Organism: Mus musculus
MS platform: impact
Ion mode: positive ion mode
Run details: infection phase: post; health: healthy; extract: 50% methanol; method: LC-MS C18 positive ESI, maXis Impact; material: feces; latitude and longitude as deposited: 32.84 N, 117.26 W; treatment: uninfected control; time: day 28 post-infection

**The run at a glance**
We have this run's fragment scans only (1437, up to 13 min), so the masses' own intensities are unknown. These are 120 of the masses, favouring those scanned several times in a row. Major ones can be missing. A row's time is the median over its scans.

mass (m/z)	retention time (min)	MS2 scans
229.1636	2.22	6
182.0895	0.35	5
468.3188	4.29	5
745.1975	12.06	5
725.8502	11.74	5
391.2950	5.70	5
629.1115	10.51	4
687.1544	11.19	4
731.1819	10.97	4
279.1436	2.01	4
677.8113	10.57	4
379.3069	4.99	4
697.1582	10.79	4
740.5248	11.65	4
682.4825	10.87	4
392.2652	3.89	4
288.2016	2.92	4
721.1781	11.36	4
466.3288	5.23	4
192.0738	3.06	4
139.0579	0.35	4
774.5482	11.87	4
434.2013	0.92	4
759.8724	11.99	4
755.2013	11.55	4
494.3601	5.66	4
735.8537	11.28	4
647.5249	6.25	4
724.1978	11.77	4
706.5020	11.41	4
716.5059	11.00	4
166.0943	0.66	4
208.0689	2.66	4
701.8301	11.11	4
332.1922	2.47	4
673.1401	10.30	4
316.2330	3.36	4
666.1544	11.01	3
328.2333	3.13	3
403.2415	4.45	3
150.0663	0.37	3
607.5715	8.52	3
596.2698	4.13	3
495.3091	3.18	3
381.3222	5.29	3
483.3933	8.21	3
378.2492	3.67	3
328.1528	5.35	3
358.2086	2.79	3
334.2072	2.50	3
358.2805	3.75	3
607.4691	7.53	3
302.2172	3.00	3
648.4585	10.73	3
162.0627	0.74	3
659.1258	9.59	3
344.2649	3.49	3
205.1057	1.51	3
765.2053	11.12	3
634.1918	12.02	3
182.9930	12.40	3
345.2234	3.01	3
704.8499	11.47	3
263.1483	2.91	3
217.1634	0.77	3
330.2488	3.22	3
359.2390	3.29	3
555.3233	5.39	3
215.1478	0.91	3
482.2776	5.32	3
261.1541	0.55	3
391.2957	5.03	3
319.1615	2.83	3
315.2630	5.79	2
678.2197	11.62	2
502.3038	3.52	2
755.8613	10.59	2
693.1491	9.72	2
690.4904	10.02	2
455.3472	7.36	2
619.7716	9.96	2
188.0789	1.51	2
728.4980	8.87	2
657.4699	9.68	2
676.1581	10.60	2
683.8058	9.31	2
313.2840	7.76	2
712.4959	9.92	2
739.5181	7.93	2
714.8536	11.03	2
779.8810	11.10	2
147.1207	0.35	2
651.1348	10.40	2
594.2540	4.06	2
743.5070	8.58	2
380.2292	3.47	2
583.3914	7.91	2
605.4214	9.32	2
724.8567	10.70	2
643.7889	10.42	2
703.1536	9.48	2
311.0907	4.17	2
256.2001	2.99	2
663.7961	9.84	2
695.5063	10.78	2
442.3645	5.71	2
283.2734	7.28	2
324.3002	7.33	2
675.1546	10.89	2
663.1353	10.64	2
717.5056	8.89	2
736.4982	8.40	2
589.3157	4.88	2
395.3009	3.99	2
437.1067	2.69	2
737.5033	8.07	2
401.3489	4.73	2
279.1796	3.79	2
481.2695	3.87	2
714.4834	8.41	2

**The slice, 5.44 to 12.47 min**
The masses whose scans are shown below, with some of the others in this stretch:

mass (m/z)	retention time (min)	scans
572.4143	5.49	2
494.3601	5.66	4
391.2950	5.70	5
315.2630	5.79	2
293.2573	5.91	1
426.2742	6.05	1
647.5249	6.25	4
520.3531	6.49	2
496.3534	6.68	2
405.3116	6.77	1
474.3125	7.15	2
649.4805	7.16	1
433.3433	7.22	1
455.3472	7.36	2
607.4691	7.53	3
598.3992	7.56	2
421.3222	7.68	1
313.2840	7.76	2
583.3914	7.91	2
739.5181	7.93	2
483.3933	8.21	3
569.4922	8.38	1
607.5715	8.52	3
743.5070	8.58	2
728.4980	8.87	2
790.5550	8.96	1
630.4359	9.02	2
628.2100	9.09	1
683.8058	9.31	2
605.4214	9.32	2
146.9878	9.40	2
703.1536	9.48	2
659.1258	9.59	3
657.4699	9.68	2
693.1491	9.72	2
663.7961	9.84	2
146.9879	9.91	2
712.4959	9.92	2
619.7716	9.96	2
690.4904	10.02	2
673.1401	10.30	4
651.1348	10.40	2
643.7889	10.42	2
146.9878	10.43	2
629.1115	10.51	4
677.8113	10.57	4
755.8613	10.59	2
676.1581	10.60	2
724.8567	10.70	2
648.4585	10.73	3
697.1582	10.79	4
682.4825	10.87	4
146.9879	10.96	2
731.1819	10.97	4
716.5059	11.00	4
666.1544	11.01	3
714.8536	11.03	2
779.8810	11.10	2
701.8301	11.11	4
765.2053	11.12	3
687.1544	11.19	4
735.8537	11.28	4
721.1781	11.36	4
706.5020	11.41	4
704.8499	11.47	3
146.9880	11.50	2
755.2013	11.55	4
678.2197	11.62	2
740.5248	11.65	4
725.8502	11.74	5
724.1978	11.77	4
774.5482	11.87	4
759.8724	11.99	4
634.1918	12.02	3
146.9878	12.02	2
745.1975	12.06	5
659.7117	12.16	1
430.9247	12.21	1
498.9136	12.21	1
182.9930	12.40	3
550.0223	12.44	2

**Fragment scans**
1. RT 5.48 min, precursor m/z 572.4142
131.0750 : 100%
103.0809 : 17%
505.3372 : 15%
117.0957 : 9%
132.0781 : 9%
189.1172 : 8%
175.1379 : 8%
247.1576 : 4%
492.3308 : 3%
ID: Best ion formula, uncertain: C31H58NO8+. This spectrum alone may not be enough to confirm it.

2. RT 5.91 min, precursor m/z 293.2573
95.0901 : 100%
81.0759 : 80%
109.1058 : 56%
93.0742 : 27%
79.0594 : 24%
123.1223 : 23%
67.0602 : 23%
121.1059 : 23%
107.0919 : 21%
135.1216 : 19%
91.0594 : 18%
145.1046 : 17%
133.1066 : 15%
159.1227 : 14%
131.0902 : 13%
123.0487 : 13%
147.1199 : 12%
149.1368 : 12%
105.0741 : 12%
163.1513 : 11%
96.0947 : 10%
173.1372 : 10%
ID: Unassigned.

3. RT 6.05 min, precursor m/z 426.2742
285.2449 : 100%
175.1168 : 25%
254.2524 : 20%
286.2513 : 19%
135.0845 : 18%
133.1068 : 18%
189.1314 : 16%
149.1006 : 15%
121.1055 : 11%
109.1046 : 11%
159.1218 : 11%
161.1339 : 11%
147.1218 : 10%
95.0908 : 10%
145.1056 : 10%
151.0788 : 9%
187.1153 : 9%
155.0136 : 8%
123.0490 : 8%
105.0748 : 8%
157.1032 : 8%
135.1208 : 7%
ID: Unassigned.

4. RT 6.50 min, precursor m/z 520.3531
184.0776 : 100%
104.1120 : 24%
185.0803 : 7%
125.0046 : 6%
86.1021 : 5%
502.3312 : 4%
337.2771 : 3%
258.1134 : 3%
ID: Formula candidates: C30H51NO4P+ 0.63. Top candidate: [M+H]+ of C30H50NO4P.

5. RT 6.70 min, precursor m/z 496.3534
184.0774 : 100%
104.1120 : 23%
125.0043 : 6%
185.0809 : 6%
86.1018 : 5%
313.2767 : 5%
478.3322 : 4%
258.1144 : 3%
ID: Formula candidates: C28H51NO4P+ 0.62. Top candidate: [M+H]+ of C28H50NO4P.

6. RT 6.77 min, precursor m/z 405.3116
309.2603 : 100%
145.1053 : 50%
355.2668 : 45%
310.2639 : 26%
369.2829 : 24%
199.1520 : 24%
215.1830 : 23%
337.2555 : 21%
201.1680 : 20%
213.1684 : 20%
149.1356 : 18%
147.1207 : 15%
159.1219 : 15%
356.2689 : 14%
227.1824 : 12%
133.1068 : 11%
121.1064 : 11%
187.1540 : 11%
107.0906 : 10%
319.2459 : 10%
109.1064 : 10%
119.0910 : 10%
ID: Best ion formula, uncertain: C27H42NaO+. This ion alone may not settle the call. Some main peaks are unassigned, so the spectrum may be mixed.

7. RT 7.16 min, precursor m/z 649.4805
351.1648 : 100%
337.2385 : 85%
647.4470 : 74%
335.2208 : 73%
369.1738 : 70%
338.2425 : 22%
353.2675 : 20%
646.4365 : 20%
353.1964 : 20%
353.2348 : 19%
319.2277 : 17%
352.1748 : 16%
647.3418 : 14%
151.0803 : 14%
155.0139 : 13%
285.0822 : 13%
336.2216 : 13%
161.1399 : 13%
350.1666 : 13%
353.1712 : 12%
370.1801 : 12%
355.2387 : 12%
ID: Best ion formula, uncertain: C40H66NaO5+. This ion alone may not settle the call.

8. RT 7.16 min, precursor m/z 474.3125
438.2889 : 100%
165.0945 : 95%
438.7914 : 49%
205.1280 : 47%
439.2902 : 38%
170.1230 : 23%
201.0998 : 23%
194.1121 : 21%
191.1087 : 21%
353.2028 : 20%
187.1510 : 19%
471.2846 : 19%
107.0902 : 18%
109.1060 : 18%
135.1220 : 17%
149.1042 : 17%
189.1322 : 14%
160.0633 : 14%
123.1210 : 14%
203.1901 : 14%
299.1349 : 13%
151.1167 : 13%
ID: Losses from the precursor: 2 H2O to 438.2889.

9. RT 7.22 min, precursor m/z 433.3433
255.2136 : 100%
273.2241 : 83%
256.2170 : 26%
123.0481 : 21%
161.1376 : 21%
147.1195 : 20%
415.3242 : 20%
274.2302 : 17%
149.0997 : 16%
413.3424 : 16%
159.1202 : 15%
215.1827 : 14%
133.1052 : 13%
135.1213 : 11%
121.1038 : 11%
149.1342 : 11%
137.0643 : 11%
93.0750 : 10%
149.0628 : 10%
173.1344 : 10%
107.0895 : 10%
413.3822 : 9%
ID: Formula candidates: C26H45N2O3+ 0.14.

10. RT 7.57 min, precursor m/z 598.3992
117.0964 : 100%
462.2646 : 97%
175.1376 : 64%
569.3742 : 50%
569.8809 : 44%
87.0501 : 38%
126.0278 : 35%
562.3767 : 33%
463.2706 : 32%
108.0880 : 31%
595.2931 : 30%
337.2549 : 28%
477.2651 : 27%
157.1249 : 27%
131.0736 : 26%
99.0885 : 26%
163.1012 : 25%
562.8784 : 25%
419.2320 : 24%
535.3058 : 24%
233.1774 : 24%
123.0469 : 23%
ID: Losses from the precursor: 2 H2O to 562.3767.

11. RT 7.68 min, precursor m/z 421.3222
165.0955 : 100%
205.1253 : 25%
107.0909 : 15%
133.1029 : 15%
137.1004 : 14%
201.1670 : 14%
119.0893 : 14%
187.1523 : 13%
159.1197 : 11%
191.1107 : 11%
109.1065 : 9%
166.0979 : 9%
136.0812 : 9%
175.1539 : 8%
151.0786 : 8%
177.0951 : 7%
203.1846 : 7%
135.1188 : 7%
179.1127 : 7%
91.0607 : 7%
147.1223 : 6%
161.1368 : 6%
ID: Not annotated.

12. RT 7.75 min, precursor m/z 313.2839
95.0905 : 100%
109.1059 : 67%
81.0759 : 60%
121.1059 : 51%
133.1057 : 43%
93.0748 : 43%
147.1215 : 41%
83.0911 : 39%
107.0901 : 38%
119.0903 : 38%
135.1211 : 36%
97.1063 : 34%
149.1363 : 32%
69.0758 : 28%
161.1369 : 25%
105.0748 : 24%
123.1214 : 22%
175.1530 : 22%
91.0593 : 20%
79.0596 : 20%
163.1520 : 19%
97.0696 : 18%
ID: Best ion formula, uncertain: C18H37N2O2+. This scan alone may not settle the call. Some main peaks are unassigned, so the spectrum may be mixed.

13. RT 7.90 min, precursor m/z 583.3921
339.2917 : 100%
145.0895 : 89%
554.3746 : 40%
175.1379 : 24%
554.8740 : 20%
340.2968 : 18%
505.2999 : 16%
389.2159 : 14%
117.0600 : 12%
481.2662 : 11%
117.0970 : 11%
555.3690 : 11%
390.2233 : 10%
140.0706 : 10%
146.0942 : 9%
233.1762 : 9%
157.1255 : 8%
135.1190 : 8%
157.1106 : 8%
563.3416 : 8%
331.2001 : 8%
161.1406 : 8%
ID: No confident match or formula.

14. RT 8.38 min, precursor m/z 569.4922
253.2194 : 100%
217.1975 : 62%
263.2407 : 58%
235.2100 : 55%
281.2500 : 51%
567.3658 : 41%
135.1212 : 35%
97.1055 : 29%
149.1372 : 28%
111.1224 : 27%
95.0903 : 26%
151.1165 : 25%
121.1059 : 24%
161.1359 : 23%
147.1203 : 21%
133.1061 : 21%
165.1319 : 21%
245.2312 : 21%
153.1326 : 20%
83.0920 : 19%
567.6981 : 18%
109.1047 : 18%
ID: No confident match or formula.

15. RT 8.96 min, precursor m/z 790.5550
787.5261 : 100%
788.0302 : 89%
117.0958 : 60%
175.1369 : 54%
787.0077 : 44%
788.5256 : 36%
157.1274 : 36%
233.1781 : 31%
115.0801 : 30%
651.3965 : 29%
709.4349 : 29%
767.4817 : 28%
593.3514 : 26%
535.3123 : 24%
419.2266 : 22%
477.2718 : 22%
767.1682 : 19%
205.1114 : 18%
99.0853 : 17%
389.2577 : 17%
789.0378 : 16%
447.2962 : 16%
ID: Best ion formula, uncertain: C38H80NO15+. This spectrum alone may not be enough to confirm it. Some main peaks are unassigned, so the spectrum may be mixed.

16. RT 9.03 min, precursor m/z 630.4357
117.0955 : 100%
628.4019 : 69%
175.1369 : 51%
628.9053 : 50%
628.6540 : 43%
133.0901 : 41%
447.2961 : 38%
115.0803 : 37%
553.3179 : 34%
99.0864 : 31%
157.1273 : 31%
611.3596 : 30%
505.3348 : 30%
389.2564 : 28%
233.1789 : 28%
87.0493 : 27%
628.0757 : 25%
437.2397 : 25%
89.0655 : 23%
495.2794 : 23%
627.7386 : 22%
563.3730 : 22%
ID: Reads as siloxane background ion. This scan alone may not settle the call.

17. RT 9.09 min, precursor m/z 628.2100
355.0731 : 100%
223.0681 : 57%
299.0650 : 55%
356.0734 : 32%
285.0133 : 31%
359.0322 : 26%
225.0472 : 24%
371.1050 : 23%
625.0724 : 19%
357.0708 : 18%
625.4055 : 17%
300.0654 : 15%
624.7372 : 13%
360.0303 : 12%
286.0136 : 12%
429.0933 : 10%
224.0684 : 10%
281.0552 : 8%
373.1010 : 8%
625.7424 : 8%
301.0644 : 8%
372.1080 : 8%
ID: Reads as siloxane background ion.

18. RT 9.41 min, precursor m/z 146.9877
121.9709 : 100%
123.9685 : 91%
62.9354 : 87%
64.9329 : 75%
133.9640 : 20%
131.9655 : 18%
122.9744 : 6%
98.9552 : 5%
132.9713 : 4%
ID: Reads as inorganic or metal-containing ion.

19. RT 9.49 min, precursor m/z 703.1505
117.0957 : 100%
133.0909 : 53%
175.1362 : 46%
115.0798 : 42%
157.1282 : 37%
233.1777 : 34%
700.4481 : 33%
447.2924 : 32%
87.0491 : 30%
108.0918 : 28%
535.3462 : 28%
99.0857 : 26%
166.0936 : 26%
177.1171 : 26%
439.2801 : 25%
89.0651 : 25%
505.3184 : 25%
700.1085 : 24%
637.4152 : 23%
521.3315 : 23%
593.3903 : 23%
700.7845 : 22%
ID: Reads as siloxane background ion. This scan alone may not settle the call.

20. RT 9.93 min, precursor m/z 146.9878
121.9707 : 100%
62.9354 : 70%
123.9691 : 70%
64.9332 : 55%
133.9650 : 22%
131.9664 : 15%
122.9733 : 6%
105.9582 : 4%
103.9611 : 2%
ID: Reads as inorganic or metal-containing ion.

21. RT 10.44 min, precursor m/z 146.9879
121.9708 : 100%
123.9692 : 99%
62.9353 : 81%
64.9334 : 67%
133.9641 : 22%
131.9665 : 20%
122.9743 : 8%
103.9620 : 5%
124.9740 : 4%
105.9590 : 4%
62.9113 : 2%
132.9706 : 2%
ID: Reads as inorganic or metal-containing ion.

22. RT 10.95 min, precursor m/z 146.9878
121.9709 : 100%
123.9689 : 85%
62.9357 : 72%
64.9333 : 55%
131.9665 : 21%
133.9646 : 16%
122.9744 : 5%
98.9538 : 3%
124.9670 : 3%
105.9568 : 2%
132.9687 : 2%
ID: Reads as inorganic or metal-containing ion.

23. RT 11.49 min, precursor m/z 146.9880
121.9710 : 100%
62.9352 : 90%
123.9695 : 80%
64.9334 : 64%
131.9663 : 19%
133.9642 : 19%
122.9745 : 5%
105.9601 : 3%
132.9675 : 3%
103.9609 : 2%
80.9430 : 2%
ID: Reads as inorganic or metal-containing ion.

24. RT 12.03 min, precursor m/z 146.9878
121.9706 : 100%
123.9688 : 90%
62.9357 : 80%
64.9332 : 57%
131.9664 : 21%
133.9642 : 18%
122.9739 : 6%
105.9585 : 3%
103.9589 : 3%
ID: Reads as inorganic or metal-containing ion.

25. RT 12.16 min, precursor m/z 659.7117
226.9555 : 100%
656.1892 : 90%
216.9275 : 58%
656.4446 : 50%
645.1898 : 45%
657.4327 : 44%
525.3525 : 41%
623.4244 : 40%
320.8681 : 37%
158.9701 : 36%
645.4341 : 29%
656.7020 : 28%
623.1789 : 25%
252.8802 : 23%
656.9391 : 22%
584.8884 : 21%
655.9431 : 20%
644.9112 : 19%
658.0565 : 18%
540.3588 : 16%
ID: Reads as inorganic or metal-containing ion. This scan alone may not settle the call.

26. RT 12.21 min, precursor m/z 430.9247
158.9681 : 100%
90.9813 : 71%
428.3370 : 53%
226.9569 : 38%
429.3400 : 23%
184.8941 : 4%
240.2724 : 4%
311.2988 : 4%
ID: Reads as inorganic or metal-containing ion.

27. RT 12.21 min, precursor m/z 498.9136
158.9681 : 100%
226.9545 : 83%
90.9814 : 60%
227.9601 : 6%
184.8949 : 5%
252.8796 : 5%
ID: Reads as inorganic or metal-containing ion.

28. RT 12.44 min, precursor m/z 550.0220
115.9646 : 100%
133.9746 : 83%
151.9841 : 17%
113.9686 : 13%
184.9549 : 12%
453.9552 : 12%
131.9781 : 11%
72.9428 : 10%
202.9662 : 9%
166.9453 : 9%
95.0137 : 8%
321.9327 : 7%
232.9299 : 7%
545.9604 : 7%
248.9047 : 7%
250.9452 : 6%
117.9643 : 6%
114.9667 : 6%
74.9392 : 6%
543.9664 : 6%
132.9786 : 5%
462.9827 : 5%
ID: Reads as inorganic or metal-containing ion.

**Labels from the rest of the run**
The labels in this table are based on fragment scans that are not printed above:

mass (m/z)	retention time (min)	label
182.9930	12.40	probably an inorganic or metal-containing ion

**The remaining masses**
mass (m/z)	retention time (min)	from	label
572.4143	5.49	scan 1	tentatively C31H58NO8+
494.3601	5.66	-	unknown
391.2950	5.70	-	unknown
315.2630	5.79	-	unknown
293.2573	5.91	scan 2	unknown
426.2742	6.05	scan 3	unknown
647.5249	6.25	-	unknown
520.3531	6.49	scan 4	unknown
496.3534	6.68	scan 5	unknown
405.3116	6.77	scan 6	tentatively C27H42NaO+ (the spectrum may be mixed)
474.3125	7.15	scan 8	unknown
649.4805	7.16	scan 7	tentatively C40H66NaO5+
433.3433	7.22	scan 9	unknown
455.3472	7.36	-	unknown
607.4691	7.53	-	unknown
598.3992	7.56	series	likely a PEG-type polymer or detergent, one of a series with steps of C2H4O
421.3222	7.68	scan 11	unknown
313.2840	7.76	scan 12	tentatively C18H37N2O2+ (the spectrum may be mixed)
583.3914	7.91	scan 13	unknown
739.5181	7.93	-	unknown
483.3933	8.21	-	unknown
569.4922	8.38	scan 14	unknown
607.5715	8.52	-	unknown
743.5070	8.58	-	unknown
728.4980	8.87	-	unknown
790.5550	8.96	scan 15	tentatively C38H80NO15+ (the spectrum may be mixed)
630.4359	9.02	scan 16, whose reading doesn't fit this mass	unknown
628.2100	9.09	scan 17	probably a siloxane background ion
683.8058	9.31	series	likely a PEG-type polymer or detergent, one of a series with steps of C2H4O
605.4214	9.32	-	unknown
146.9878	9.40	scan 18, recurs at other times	probably an inorganic or metal-containing ion (perhaps background, or a peak's tail)
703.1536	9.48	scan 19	probably a siloxane background ion
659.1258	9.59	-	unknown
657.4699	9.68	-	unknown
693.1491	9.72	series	likely a PEG-type polymer or detergent, one of a series with steps of C2H4O
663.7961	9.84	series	likely a PEG-type polymer or detergent, one of a series with steps of C2H4O
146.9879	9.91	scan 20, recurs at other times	probably an inorganic or metal-containing ion (perhaps background, or a peak's tail)
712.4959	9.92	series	likely a PEG-type polymer or detergent, one of a series with steps of C2H4O
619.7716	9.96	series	likely a PEG-type polymer or detergent, one of a series with steps of C2H4O
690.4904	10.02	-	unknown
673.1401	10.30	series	likely a PEG-type polymer or detergent, one of a series with steps of C2H4O
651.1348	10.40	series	likely a PEG-type polymer or detergent, one of a series with steps of C2H4O
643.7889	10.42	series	likely a PEG-type polymer or detergent, one of a series with steps of C2H4O
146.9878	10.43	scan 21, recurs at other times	probably an inorganic or metal-containing ion (perhaps background, or a peak's tail)
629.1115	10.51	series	likely a PEG-type polymer or detergent, one of a series with steps of C2H4O
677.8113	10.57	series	likely a PEG-type polymer or detergent, one of a series with steps of C2H4O
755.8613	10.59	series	likely a PEG-type polymer or detergent, one of a series with steps of C2H4O
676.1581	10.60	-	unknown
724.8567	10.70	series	likely a PEG-type polymer or detergent, one of a series with steps of C2H4O
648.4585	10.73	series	likely a PEG-type polymer or detergent, one of a series with steps of C2H4O
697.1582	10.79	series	likely a PEG-type polymer or detergent, one of a series with steps of C2H4O
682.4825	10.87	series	likely a PEG-type polymer or detergent, one of a series with steps of C2H4O
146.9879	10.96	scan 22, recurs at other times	probably an inorganic or metal-containing ion (perhaps background, or a peak's tail)
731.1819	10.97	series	likely a PEG-type polymer or detergent, one of a series with steps of C2H4O
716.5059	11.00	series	likely a PEG-type polymer or detergent, one of a series with steps of C2H4O
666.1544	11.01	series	likely a PEG-type polymer or detergent, one of a series with steps of C2H4O
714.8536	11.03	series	likely a PEG-type polymer or detergent, one of a series with steps of C2H4O
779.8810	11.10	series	likely a PEG-type polymer or detergent, one of a series with steps of C2H4O
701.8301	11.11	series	likely a PEG-type polymer or detergent, one of a series with steps of C2H4O
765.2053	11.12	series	likely a PEG-type polymer or detergent, one of a series with steps of C2H4O
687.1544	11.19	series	likely a PEG-type polymer or detergent, one of a series with steps of C2H4O
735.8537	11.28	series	likely a PEG-type polymer or detergent, one of a series with steps of C2H4O
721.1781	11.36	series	likely a PEG-type polymer or detergent, one of a series with steps of C2H4O
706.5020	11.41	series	likely a PEG-type polymer or detergent, one of a series with steps of C2H4O
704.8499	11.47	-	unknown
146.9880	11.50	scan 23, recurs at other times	probably an inorganic or metal-containing ion (perhaps background, or a peak's tail)
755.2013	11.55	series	likely a PEG-type polymer or detergent, one of a series with steps of C2H4O
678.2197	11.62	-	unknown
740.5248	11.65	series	likely a PEG-type polymer or detergent, one of a series with steps of C2H4O
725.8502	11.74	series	likely a PEG-type polymer or detergent, one of a series with steps of C2H4O
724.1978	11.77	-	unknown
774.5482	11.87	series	likely a PEG-type polymer or detergent, one of a series with steps of C2H4O
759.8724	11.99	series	likely a PEG-type polymer or detergent, one of a series with steps of C2H4O
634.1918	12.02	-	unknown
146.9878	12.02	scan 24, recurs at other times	probably an inorganic or metal-containing ion (perhaps background, or a peak's tail)
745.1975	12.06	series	likely a PEG-type polymer or detergent, one of a series with steps of C2H4O
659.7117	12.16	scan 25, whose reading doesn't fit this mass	unknown
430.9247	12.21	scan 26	probably an inorganic or metal-containing ion
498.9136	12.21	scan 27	probably an inorganic or metal-containing ion
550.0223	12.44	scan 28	probably an inorganic or metal-containing ion